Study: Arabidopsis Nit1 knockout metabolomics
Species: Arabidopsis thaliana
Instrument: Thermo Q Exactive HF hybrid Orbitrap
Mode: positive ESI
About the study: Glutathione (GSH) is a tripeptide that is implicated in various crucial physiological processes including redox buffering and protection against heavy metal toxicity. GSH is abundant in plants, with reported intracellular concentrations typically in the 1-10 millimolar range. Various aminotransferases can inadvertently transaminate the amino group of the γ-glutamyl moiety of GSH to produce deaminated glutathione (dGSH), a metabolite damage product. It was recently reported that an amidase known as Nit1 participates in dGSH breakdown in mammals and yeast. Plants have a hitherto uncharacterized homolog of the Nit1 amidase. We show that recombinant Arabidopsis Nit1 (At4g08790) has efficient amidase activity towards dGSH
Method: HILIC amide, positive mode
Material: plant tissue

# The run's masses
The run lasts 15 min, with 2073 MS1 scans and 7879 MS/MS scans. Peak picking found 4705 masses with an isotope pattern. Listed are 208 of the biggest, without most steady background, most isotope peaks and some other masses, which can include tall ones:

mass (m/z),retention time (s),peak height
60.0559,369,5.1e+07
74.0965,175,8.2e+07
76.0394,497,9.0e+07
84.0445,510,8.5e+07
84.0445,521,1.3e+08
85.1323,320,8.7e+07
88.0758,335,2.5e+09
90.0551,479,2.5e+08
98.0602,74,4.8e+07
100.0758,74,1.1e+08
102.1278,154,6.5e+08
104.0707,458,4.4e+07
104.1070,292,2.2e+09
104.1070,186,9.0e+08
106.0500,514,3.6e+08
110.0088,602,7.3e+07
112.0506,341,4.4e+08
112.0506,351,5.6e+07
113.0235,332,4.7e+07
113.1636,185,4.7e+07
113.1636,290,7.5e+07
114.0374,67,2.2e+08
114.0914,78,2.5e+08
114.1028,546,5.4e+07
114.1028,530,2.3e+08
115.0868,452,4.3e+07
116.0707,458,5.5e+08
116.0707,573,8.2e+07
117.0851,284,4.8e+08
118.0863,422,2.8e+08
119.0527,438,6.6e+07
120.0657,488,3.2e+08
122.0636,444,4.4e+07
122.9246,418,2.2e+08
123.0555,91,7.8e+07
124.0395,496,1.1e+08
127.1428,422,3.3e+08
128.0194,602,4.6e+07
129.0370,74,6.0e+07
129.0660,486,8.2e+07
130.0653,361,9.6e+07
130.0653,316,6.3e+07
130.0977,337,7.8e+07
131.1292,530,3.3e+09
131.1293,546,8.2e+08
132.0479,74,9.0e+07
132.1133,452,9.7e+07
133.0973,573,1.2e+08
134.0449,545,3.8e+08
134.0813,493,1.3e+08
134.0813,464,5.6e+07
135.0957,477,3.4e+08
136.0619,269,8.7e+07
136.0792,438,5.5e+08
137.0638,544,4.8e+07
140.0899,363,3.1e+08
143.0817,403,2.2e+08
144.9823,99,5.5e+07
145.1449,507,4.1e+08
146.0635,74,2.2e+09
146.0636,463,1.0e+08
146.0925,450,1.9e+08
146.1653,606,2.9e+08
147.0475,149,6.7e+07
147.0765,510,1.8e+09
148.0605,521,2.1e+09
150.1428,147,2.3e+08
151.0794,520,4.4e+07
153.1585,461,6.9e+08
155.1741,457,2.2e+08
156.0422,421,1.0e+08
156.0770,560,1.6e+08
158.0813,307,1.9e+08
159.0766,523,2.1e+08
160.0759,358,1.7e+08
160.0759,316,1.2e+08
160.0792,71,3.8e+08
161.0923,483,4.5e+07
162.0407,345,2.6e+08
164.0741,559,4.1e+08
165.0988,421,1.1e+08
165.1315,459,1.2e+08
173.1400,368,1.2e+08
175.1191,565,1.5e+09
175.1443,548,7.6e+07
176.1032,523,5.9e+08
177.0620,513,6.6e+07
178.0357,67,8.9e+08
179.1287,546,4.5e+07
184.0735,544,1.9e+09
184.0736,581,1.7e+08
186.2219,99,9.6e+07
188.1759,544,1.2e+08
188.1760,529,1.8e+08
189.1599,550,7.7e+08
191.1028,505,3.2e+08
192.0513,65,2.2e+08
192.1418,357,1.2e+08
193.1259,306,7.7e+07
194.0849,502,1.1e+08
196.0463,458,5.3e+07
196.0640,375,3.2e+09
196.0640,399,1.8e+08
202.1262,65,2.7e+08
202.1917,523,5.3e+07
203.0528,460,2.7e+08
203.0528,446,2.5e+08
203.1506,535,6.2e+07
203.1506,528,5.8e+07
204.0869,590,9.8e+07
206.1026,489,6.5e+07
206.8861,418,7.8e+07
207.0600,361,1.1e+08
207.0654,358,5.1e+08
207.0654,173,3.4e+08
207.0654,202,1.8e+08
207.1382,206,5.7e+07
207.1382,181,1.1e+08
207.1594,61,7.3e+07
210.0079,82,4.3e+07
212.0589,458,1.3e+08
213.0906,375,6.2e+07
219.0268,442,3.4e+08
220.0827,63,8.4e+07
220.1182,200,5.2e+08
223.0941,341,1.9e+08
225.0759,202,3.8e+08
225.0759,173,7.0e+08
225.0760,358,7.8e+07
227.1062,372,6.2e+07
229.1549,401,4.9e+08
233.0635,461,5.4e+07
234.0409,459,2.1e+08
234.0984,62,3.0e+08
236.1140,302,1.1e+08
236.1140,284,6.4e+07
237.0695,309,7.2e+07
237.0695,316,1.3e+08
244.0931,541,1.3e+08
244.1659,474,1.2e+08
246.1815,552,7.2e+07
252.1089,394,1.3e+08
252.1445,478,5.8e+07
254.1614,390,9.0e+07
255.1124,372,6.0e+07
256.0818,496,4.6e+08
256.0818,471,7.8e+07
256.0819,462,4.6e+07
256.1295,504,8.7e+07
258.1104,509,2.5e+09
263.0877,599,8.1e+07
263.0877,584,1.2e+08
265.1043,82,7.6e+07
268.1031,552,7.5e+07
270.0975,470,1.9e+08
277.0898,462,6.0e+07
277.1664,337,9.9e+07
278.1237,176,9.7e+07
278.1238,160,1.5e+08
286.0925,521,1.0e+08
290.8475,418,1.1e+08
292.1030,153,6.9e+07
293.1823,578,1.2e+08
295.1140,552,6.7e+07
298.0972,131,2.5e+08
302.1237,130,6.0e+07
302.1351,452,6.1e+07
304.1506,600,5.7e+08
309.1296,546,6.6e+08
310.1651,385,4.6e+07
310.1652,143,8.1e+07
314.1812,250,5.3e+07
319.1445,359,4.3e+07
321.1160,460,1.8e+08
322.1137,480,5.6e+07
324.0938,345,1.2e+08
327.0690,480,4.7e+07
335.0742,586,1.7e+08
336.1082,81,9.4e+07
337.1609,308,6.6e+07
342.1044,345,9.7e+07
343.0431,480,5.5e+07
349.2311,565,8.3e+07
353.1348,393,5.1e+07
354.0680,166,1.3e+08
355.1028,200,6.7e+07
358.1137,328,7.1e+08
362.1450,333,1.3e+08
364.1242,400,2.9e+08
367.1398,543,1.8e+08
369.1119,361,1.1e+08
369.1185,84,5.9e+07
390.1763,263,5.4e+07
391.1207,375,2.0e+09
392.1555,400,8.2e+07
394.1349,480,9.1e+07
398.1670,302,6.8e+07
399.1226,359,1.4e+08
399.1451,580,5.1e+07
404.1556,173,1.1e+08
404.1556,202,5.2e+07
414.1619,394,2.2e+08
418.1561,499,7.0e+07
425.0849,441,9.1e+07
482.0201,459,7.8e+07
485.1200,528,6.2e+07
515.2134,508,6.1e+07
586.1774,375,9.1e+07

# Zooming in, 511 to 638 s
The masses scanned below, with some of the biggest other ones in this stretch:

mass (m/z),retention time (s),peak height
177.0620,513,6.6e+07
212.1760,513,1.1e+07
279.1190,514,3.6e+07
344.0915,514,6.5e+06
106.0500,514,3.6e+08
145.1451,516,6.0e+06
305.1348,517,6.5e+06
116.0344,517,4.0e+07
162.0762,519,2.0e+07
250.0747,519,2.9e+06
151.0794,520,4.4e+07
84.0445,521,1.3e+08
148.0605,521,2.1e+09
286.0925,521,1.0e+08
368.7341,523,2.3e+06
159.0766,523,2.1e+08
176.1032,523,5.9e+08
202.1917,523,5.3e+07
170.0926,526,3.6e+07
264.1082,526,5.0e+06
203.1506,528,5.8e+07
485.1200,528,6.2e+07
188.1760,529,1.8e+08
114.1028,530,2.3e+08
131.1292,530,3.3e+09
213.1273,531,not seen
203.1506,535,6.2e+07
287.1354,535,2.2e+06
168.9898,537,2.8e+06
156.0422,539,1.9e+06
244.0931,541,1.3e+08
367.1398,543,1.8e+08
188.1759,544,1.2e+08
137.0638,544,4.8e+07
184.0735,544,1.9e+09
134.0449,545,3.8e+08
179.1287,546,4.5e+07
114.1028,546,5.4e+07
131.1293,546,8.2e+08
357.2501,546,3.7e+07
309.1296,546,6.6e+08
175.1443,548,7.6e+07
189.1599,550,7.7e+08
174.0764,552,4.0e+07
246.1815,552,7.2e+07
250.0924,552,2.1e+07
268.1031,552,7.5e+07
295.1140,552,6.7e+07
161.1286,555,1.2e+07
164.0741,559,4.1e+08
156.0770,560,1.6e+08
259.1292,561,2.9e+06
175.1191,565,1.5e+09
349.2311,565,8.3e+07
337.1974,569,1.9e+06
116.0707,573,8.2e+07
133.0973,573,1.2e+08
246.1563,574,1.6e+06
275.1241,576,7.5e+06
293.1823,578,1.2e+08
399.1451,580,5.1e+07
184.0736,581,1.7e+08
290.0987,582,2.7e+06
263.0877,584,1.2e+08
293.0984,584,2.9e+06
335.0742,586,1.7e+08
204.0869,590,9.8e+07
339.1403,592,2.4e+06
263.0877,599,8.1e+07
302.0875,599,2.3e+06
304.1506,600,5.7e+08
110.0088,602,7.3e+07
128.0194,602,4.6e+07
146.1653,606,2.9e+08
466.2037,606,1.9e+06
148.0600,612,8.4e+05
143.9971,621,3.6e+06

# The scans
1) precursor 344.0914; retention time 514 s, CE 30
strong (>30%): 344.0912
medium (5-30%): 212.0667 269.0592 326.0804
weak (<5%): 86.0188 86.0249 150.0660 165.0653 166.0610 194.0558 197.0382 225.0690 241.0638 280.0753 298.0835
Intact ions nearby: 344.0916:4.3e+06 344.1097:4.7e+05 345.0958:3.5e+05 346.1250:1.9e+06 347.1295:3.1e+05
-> Ion formula probably C13H18N3O6S+. (p = 0.51).
Peaks:
150.0660 = C7H8N3O+
165.0653 = C8H9N2O2+
166.0610 = C7H8N3O2+
194.0558 = C8H8N3O3+
197.0382 = C8H9N2O2S+
212.0667 = C8H10N3O4+
225.0690 = C10H13N2O2S+
241.0638 = C10H13N2O3S+
269.0592 = C11H13N2O4S+
280.0753 = C12H14N3O3S+
326.0804 = C13H16N3O5S+
344.0912 = precursor

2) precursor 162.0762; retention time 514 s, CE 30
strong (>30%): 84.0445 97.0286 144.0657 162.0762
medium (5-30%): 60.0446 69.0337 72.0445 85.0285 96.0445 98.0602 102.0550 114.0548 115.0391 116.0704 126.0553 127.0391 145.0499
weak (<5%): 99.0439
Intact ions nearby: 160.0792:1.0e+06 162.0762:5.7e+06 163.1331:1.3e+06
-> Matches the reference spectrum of Glucosamine. Formula C6H13NO5, ion [M+H-H2O]+, structure NC1C(O)OC(CO)C(O)C1O. Ambiguous: 2-amino-3,4,5,6-tetrahydroxyhexanal (NC(C=O)C(O)C(O)C(O)CO) fits too. Class: Organic oxygen compounds / Organooxygen compounds.
Peaks:
60.0446 = C2H6NO+
69.0337 = C4H5O+
72.0445 = C3H6NO+
84.0445 = C4H6NO+
85.0285 = C4H5O2+
96.0445 = C5H6NO+
97.0286 = C5H5O2+
98.0602 = C5H8NO+
99.0439 = C5H7O2+
102.0550 = C4H8NO2+
114.0548 = C5H8NO2+
115.0391 = C5H7O3+
116.0704 = C5H10NO2+
126.0553 = C6H8NO2+
127.0391 = C6H7O3+
144.0657 = C6H10NO3+
145.0499 = C6H9O4+
162.0762 = precursor

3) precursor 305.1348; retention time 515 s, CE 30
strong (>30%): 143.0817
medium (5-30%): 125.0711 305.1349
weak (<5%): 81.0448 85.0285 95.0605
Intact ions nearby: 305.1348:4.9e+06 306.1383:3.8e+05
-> Ion C12H21N2O7+, likely [M+H]+ of C12H20N2O7; structure open. (p = 0.99).
Peaks:
85.0285 = C4H5O2+
125.0711 = C6H9N2O+
143.0817 = C6H11N2O2+
305.1349 = precursor

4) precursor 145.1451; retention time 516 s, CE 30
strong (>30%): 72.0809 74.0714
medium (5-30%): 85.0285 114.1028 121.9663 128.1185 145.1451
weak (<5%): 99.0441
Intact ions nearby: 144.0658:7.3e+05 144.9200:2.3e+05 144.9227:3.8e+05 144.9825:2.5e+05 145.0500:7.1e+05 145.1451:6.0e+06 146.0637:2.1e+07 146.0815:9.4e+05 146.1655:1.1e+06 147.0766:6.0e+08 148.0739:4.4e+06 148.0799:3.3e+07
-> Ion C6H17N4+, likely [M+H]+ of C6H16N4; structure open. (p = 0.99). Likely class: Organonitrogen compounds.
Peaks:
72.0809 = C4H10N+
114.1028 = C5H12N3+
128.1185 = C6H14N3+
145.1451 = precursor
Possible structures for C6H16N4 [M+H]+ (probability):
N6-Methylagmatine, CNC(=N)NCCCCN 0.34
not listed 0.66

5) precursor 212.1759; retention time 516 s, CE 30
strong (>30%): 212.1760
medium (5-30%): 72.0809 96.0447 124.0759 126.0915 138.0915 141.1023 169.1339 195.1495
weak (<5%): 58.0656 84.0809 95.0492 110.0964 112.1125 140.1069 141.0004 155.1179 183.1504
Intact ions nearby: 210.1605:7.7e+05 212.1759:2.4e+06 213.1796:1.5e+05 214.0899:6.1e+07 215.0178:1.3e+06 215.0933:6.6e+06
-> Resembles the [M+H]+ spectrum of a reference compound (CCCC(=O)NCCCCNCCCN, m/z 216.2070); the precursor differs by -H4. 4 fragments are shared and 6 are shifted. Formula C11H21N3O, [M+H]+. The scaffold is a hypothesis.
Peaks:
58.0656 = C3H8N+
72.0809 = C4H10N+
84.0809 = C5H10N+
96.0447 = C5H6NO+
112.1125 = C7H14N+
124.0759 = C7H10NO+
126.0915 = C7H12NO+
138.0915 = C8H12NO+
141.1023 = C7H13N2O+
155.1179 = C8H15N2O+
195.1495 = C11H19N2O+
212.1760 = precursor

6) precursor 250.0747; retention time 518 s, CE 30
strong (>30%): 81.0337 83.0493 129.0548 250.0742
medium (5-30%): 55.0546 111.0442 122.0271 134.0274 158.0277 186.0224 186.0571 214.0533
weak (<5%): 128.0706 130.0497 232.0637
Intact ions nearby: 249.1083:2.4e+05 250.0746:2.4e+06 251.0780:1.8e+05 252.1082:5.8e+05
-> Ion C9H16NO5S+, likely [M+H]+ of C9H15NO5S; structure open. (p = 0.74). Likely class: Carboxylic acids and derivatives.
Peaks:
55.0546 = C4H7+
81.0337 = C5H5O+
83.0493 = C5H7O+
111.0442 = C6H7O2+
122.0271 = C3H8NO2S+
129.0548 = C6H9O3+
134.0274 = C4H8NO2S+
158.0277 = C6H8NO2S+
186.0224 = C7H8NO3S+
214.0533 = C9H12NO3S+
250.0742 = precursor

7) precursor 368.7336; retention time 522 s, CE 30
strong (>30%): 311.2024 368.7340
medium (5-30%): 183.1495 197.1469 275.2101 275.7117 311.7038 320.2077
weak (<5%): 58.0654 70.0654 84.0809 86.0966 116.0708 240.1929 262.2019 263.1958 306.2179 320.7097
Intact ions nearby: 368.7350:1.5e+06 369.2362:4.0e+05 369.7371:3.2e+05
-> Low-mass fragments fit 116.0708 C5H10NO2+, 86.0966 C5H12N+. No formula scored well. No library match.

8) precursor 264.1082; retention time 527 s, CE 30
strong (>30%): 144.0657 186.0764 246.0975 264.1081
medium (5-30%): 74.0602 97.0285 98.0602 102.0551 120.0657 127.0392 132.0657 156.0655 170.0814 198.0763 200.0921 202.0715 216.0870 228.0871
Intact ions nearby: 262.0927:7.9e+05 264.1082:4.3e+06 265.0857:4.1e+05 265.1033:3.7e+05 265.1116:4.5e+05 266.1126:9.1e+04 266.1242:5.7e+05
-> Composition C10H18NO7+; not identified further. (p = 0.98).
Peaks:
74.0602 = C3H8NO+
97.0285 = C5H5O2+
98.0602 = C5H8NO+
102.0551 = C4H8NO2+
120.0657 = C4H10NO3+
127.0392 = C6H7O3+
132.0657 = C5H10NO3+
144.0657 = C6H10NO3+
156.0655 = C7H10NO3+
170.0814 = C8H12NO3+
186.0764 = C8H12NO4+
198.0763 = C9H12NO4+
200.0921 = C9H14NO4+
202.0715 = C8H12NO5+
216.0870 = C9H14NO5+
228.0871 = C10H14NO5+
246.0975 = C10H16NO6+
264.1081 = precursor

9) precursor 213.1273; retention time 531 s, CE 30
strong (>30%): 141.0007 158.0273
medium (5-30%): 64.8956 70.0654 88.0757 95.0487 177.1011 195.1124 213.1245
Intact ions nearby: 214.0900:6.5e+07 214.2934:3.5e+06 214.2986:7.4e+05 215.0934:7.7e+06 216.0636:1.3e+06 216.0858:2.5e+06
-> No formula scored well. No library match.

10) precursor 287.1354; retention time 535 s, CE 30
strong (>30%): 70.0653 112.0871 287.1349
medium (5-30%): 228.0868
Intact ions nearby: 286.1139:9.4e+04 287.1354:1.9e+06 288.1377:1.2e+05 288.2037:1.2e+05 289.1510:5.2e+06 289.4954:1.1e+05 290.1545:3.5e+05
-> Composition C11H19N4O5+; not identified further. (p = 0.98). Likely class: Carboxylic acids and derivatives.
Peaks:
70.0653 = C4H8N+
112.0871 = C5H10N3+
228.0868 = C10H14NO5+
287.1349 = precursor

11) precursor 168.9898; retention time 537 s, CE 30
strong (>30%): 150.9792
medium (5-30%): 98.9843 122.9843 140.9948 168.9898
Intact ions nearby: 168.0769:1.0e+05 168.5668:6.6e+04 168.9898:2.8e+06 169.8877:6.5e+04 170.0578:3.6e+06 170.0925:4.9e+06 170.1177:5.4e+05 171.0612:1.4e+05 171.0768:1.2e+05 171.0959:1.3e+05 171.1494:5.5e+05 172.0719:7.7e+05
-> Ion C3H6O6P+, likely [M+H]+ of C3H5O6P; structure open. (p = 0.98).
Peaks:
98.9843 = H4O4P+
122.9843 = C2H4O4P+
140.9948 = C2H6O5P+
150.9792 = C3H4O5P+
168.9898 = precursor

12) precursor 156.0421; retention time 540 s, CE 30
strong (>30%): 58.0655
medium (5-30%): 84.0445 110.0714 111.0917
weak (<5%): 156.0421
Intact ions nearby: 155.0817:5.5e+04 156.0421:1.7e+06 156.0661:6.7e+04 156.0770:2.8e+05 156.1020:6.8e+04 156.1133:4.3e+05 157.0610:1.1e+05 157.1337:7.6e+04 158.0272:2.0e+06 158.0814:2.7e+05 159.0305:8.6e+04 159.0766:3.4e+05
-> Ion formula probably C3H11NO4P+. The call may need more than this one scan. (p = 0.80).
Peaks:
58.0655 = C3H8N+
156.0421 = precursor
Possible structures for C3H10NO4P [M+H]+ (probability):
N-Methylethanolamine phosphate, CNCCOP(=O)(O)O 0.29
not listed 0.71

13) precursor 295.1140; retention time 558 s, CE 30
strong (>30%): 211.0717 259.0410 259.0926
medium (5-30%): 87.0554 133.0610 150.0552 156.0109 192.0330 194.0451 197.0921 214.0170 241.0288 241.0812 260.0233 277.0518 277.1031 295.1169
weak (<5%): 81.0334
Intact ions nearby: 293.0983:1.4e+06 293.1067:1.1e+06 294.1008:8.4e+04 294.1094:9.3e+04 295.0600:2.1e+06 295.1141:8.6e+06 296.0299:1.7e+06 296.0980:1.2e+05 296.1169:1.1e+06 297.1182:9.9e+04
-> Ion C10H19N2O8+, likely [M+H]+ of C10H18N2O8; structure open. (p = 0.96).
Peaks:
81.0334 = C5H5O+
87.0554 = C3H7N2O+
133.0610 = C4H9N2O3+
150.0552 = C8H8NO2+
194.0451 = C9H8NO4+
197.0921 = C9H13N2O3+
211.0717 = C9H11N2O4+
259.0926 = C10H15N2O6+
277.1031 = C10H17N2O7+
295.1169 = precursor
Possible structures for C10H18N2O8 [M+H]+ (probability):
NC(=O)CC(N)C(=O)OC(C=O)C(O)C(O)C(O)CO 0.15
NC(=O)CC(NC(C=O)C(O)C(O)C(O)CO)C(=O)O (in silico) 0.05
not listed 0.80

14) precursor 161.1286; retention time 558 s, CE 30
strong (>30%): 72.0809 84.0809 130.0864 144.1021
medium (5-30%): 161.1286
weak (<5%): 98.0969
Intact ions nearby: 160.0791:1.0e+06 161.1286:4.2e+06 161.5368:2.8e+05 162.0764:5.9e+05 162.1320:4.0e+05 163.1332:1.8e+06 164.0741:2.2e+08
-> Composition C7H17N2O2+; not identified further. (p = 1.00).
Peaks:
72.0809 = C4H10N+
84.0809 = C5H10N+
130.0864 = C6H12NO2+
144.1021 = C7H14NO2+
161.1286 = precursor

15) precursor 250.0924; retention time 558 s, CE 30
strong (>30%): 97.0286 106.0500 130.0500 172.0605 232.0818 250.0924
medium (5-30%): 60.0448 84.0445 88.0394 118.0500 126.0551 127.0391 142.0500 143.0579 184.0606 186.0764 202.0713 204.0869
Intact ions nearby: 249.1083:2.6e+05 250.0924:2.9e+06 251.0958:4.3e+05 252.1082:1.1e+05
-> Composition C9H16NO7+; not identified further. (p = 1.00).
Peaks:
60.0448 = C2H6NO+
84.0445 = C4H6NO+
88.0394 = C3H6NO2+
97.0286 = C5H5O2+
106.0500 = C3H8NO3+
118.0500 = C4H8NO3+
126.0551 = C6H8NO2+
127.0391 = C6H7O3+
130.0500 = C5H8NO3+
142.0500 = C6H8NO3+
172.0605 = C7H10NO4+
184.0606 = C8H10NO4+
186.0764 = C8H12NO4+
202.0713 = C8H12NO5+
204.0869 = C8H14NO5+
232.0818 = C9H14NO6+
250.0924 = precursor
Possible structures for C9H17NO8 [M+H-H2O]+ (probability):
N-(1-Deoxy-1-fructosyl)serine, O=C(O)C(CO)NCC1(O)OC(CO)C(O)C1O 0.06
O=C(O)C(CO)NCC(=O)C(O)C(O)C(O)CO 0.05
O=C(O)C(CO)NCC1(O)OCC(O)C(O)C1O 0.05
O=CC(NC(CO)C(=O)O)C(O)C(O)C(O)CO (in silico) 0.03
not listed 0.81

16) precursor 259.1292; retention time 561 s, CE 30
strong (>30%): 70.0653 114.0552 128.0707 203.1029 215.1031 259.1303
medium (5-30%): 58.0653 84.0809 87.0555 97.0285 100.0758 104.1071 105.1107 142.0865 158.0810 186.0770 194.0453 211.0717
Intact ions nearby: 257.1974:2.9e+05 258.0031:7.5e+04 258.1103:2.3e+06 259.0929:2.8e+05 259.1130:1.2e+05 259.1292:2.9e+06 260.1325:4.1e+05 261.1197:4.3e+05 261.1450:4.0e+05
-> Composition C11H19N2O5+; not identified further. (p = 0.98). Likely class: Carboxylic acids and derivatives.
Peaks:
58.0653 = C3H8N+
70.0653 = C4H8N+
84.0809 = C5H10N+
87.0555 = C3H7N2O+
97.0285 = C5H5O2+
100.0758 = C5H10NO+
104.1071 = C5H14NO+
114.0552 = C5H8NO2+
128.0707 = C6H10NO2+
142.0865 = C7H12NO2+
158.0810 = C7H12NO3+
186.0770 = C8H12NO4+
203.1029 = C8H15N2O4+
211.0717 = C9H11N2O4+
215.1031 = C9H15N2O4+
259.1303 = precursor

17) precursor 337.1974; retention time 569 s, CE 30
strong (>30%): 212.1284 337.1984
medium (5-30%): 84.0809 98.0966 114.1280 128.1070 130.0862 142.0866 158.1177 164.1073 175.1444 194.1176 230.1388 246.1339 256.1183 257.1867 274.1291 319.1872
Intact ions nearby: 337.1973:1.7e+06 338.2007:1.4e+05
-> Ion C14H29N2O7+, likely [M+H]+ of C14H28N2O7; structure open. (p = 0.98).
Peaks:
84.0809 = C5H10N+
98.0966 = C6H12N+
114.1280 = C7H16N+
128.1070 = C7H14NO+
130.0862 = C6H12NO2+
142.0866 = C7H12NO2+
158.1177 = C8H16NO2+
164.1073 = C10H14NO+
175.1444 = C8H19N2O2+
194.1176 = C11H16NO2+
212.1284 = C11H18NO3+
230.1388 = C11H20NO4+
246.1339 = C11H20NO5+
256.1183 = C12H18NO5+
257.1867 = C13H25N2O3+
274.1291 = C12H20NO6+
319.1872 = C14H27N2O6+
337.1984 = precursor

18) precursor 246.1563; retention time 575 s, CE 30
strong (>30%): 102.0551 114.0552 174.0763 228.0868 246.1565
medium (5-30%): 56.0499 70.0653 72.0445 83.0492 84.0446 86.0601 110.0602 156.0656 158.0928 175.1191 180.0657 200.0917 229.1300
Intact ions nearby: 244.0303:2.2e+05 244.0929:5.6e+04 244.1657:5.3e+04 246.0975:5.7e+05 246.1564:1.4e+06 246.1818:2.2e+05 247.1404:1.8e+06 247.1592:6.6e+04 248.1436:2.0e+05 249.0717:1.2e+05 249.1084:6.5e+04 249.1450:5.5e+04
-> Ion C9H20N5O3+, likely [M+H]+ of C9H19N5O3; structure open. (p = 0.93). Likely class: Carboxylic acids and derivatives. This scan alone may not settle the call.
Peaks:
56.0499 = C3H6N+
70.0653 = C4H8N+
72.0445 = C3H6NO+
83.0492 = C5H7O+
84.0446 = C4H6NO+
86.0601 = C4H8NO+
102.0551 = C4H8NO2+
110.0602 = C6H8NO+
114.0552 = C5H8NO2+
156.0656 = C7H10NO3+
158.0928 = C6H12N3O2+
175.1191 = C6H15N4O2+
229.1300 = C9H17N4O3+
246.1565 = precursor
Possible structures for C9H19N5O3 [M+H]+ (probability):
alanylarginine, CC(N)C(=O)NC(CCCN=C(N)N)C(=O)O 0.36
Arginylalanine, CC(NC(=O)C(N)CCCNC(=N)N)C(=O)O 0.03
not listed 0.61

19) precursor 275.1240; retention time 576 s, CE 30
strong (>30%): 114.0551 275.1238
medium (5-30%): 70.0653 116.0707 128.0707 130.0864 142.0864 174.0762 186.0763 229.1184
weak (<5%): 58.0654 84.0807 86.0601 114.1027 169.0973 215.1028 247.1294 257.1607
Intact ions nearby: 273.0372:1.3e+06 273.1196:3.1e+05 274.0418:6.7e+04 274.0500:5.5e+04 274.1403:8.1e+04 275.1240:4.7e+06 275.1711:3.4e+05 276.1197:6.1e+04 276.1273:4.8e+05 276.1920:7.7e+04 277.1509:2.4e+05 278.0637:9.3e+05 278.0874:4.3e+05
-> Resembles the [M+H]+ spectrum of Deoxymugineic acid (DMA) (O=C(O)C(O)CCNC(CCN1CCC1C(=O)O)C(=O)O, m/z 305.1343); the precursor differs by -CH2O. 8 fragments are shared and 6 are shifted. That gives C11H18N2O6 ([M+H]+). Treat the relationship as a lead only.
Peaks:
70.0653 = C4H8N+
84.0807 = C5H10N+
86.0601 = C4H8NO+
114.0551 = C5H8NO2+
116.0707 = C5H10NO2+
128.0707 = C6H10NO2+
130.0864 = C6H12NO2+
142.0864 = C7H12NO2+
169.0973 = C8H13N2O2+
174.0762 = C7H12NO4+
186.0763 = C8H12NO4+
215.1028 = C9H15N2O4+
229.1184 = C10H17N2O4+
275.1238 = precursor

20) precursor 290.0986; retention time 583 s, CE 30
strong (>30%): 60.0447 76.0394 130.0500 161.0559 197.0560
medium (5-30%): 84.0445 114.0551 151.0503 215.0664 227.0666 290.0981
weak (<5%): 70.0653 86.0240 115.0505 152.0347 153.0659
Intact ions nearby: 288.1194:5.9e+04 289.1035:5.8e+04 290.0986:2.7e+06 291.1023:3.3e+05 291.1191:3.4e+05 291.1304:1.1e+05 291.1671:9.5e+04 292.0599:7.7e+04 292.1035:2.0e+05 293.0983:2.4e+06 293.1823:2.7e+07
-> Composition C10H16N3O7+; not identified further. (p = 1.00). Likely class: Carboxylic acids and derivatives.
Peaks:
60.0447 = C2H6NO+
76.0394 = C2H6NO2+
84.0445 = C4H6NO+
114.0551 = C5H8NO2+
130.0500 = C5H8NO3+
151.0503 = C7H7N2O2+
152.0347 = C7H6NO3+
153.0659 = C7H9N2O2+
161.0559 = C5H9N2O4+
197.0560 = C8H9N2O4+
215.0664 = C8H11N2O5+
227.0666 = C9H11N2O5+
290.0981 = precursor
Possible structures for C10H15N3O7 [M+H]+ (probability):
NC(CCC(=O)NC(C=O)C(=O)NCC(=O)O)C(=O)O (in silico) 0.19
not listed 0.81

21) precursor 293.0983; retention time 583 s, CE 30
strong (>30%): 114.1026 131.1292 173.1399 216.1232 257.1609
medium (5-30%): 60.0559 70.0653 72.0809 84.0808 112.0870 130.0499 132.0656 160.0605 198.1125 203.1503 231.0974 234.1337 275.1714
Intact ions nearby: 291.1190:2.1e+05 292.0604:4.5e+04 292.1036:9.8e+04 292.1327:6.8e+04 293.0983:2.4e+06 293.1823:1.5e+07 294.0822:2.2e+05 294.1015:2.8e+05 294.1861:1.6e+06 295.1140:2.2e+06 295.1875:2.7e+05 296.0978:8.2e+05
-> Composition C10H17N2O8+; not identified further. This scan alone may not settle the call. The spectrum may be mixed.

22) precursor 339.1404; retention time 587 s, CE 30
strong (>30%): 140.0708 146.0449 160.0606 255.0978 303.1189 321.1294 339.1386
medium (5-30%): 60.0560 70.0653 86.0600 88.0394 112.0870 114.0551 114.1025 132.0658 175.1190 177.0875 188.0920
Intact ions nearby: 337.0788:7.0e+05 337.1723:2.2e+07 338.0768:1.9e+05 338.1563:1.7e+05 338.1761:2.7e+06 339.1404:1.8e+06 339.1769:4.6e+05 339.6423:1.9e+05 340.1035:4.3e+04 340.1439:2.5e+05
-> Ion C12H23N2O9+, likely [M+H]+ of C12H22N2O9; structure open. (p = 0.98).
Peaks:
70.0653 = C4H8N+
86.0600 = C4H8NO+
88.0394 = C3H6NO2+
114.0551 = C5H8NO2+
132.0658 = C5H10NO3+
140.0708 = C7H10NO2+
146.0449 = C5H8NO4+
160.0606 = C6H10NO4+
177.0875 = C6H13N2O4+
188.0920 = C8H14NO4+
255.0978 = C11H15N2O5+
303.1189 = C12H19N2O7+
321.1294 = C12H21N2O8+
339.1386 = precursor
Possible structures for C12H22N2O9 [M+H]+ (probability):
O=C(O)CN(CCNCC(=O)C(O)C(O)C(O)CO)CC(=O)O (in silico) 0.07
O=C(O)CN(CCNC1C(O)OC(CO)C(O)C1O)CC(=O)O (in silico) 0.06
not listed 0.87

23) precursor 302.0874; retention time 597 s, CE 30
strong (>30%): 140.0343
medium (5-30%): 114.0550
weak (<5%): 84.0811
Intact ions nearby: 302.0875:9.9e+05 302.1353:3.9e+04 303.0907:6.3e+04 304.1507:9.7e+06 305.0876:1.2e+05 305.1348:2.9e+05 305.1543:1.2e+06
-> Ion C12H16NO8+, likely [M+H]+ of C12H15NO8; structure open. (p = 0.99).
Peaks:
114.0550 = C5H8NO2+
140.0343 = C6H6NO3+

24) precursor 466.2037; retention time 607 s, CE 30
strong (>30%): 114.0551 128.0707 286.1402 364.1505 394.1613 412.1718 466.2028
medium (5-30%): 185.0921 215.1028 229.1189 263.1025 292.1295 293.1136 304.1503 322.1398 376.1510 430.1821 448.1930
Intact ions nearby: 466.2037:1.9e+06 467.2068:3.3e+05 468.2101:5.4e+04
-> Ion C18H32N3O11+, likely [M+H]+ of C18H31N3O11; structure open. (p = 0.93).
Peaks:
114.0551 = C5H8NO2+
128.0707 = C6H10NO2+
185.0921 = C8H13N2O3+
215.1028 = C9H15N2O4+
229.1189 = C10H17N2O4+
286.1402 = C12H20N3O5+
304.1503 = C12H22N3O6+
322.1398 = C15H20N3O5+
364.1505 = C17H22N3O6+
376.1510 = C18H22N3O6+
394.1613 = C18H24N3O7+
412.1718 = C18H26N3O8+
430.1821 = C18H28N3O9+
448.1930 = C18H30N3O10+
466.2028 = precursor

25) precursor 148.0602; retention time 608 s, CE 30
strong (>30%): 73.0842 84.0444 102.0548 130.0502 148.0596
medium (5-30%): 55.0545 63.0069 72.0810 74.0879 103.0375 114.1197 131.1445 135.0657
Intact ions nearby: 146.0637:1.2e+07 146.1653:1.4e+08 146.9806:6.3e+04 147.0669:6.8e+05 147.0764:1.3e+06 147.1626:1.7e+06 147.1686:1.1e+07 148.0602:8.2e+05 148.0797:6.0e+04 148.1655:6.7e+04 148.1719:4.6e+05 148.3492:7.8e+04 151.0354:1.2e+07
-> [M+H]+ of C5H9NO4; best candidate, uncertain: glutamic acid, NC(CCC(=O)O)C(=O)O. This scan alone may not settle the call. (p = 0.68).
Peaks:
55.0545 = C4H7+
63.0069 = CH3O3+
84.0444 = C4H6NO+
102.0548 = C4H8NO2+
130.0502 = C5H8NO3+
148.0596 = precursor
Possible structures for C5H9NO4 [M+H]+ (probability):
glutamic acid, NC(CCC(=O)O)C(=O)O 0.68
4-amino-4-formyloxybutanoic acid, NC(CCC(=O)O)OC=O 0.04
4,5-dihydroxypyrrolidine-2-carboxylic acid, O=C(O)C1CC(O)C(O)N1 0.03
not listed 0.25

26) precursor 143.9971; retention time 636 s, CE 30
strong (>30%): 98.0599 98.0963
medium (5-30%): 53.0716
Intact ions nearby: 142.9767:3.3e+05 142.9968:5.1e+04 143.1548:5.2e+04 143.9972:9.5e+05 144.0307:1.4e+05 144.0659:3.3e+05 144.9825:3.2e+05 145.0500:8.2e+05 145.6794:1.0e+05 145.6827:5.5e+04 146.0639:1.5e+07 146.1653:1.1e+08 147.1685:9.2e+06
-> Likely inorganic or metal-containing ion. This scan alone may not settle the call. (p = 0.77)

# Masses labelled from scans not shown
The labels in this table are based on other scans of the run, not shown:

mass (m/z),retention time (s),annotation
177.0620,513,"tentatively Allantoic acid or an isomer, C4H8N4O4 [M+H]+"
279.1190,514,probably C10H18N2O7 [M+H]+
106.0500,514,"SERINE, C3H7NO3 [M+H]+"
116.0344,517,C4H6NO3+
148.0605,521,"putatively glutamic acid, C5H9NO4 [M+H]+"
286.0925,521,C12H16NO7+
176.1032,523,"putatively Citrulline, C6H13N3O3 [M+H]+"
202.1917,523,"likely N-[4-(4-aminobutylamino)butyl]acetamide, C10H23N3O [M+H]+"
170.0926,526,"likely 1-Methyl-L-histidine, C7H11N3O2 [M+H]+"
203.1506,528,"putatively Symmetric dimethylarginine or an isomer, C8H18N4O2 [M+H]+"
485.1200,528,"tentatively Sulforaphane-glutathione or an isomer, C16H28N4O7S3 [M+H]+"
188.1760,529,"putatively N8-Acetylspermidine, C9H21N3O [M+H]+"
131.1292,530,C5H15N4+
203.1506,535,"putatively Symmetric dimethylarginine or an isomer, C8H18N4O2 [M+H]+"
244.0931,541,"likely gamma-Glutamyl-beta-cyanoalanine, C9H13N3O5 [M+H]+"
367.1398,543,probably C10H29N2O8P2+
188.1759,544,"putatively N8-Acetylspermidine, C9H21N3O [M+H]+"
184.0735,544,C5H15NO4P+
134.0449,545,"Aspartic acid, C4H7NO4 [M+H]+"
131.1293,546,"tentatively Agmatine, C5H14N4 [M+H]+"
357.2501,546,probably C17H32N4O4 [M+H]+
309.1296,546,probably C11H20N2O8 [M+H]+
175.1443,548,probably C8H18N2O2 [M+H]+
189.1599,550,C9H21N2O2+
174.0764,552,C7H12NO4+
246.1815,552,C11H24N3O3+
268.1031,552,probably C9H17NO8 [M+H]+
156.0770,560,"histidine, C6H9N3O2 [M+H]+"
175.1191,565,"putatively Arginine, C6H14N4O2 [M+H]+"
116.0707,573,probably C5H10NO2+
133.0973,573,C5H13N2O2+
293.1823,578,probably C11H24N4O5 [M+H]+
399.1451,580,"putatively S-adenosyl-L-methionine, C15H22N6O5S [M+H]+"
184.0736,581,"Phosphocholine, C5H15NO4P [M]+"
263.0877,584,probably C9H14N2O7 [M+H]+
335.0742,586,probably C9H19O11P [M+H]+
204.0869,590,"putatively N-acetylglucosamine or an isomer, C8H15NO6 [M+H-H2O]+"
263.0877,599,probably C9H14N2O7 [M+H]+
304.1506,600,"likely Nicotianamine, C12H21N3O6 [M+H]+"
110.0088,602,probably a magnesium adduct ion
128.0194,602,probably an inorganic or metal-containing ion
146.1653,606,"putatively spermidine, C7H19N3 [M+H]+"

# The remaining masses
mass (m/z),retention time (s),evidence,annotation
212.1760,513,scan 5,probably C11H21N3O [M+H]+
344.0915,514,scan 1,tentatively C13H18N3O6S+
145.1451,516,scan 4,probably C6H16N4 [M+H]+
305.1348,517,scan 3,probably C12H20N2O7 [M+H]+
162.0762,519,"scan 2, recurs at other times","putatively Glucosamine or an isomer, C6H13NO5 [M+H-H2O]+ (perhaps background, or a peak's tail)"
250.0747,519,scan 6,probably C9H15NO5S [M+H]+
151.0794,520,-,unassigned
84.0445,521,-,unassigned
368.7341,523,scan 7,unassigned
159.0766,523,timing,probably [M+H-NH3]+ of the molecule that gives 176.1032 (putatively Citrulline)
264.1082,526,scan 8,C10H18NO7+
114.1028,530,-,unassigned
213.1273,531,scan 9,unassigned
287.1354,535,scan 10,C11H19N4O5+
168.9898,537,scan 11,probably C3H5O6P [M+H]+
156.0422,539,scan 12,tentatively C3H11NO4P+
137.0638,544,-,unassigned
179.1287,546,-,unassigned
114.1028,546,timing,probably [M+H-NH3]+ of the molecule that gives 131.1293 (tentatively Agmatine)
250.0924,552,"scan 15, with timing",probably [M+H-H2O]+ of the molecule that gives 268.1031 (C9H17NO8)
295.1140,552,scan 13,probably C10H18N2O8 [M+H]+
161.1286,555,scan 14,C7H17N2O2+
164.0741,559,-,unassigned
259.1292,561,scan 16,C11H19N2O5+
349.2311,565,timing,probably [2M+H]+ of the molecule that gives 175.1191 (putatively Arginine)
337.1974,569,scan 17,probably C14H28N2O7 [M+H]+
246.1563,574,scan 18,probably C9H19N5O3 [M+H]+
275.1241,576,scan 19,probably C11H18N2O6 [M+H]+
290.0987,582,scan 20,C10H16N3O7+
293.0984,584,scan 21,probably C10H17N2O8+ (the spectrum may be mixed)
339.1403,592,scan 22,probably C12H22N2O9 [M+H]+
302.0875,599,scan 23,probably C12H15NO8 [M+H]+
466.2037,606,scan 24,probably C18H31N3O11 [M+H]+
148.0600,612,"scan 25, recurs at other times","tentatively glutamic acid, C5H9NO4 [M+H]+ (perhaps background, or a peak's tail)"
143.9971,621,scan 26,probably an inorganic or metal-containing ion

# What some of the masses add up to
- At 523 s, 2 masses probably come from one molecule, putatively Citrulline (C6H13N3O3): 176.1032 [M+H]+ and 159.0766 [M+H-NH3]+.
- At 546 s, 2 masses probably come from one molecule, tentatively Agmatine (C5H14N4): 131.1293 [M+H]+ and 114.1028 [M+H-NH3]+.
- At 552 s, 2 masses probably come from one molecule, C9H17NO8: 268.1031 [M+H]+ and 250.0924 [M+H-H2O]+.
- At 565 s, 2 masses probably come from one molecule, putatively Arginine (C6H14N4O2): 175.1191 [M+H]+ and 349.2311 [2M+H]+.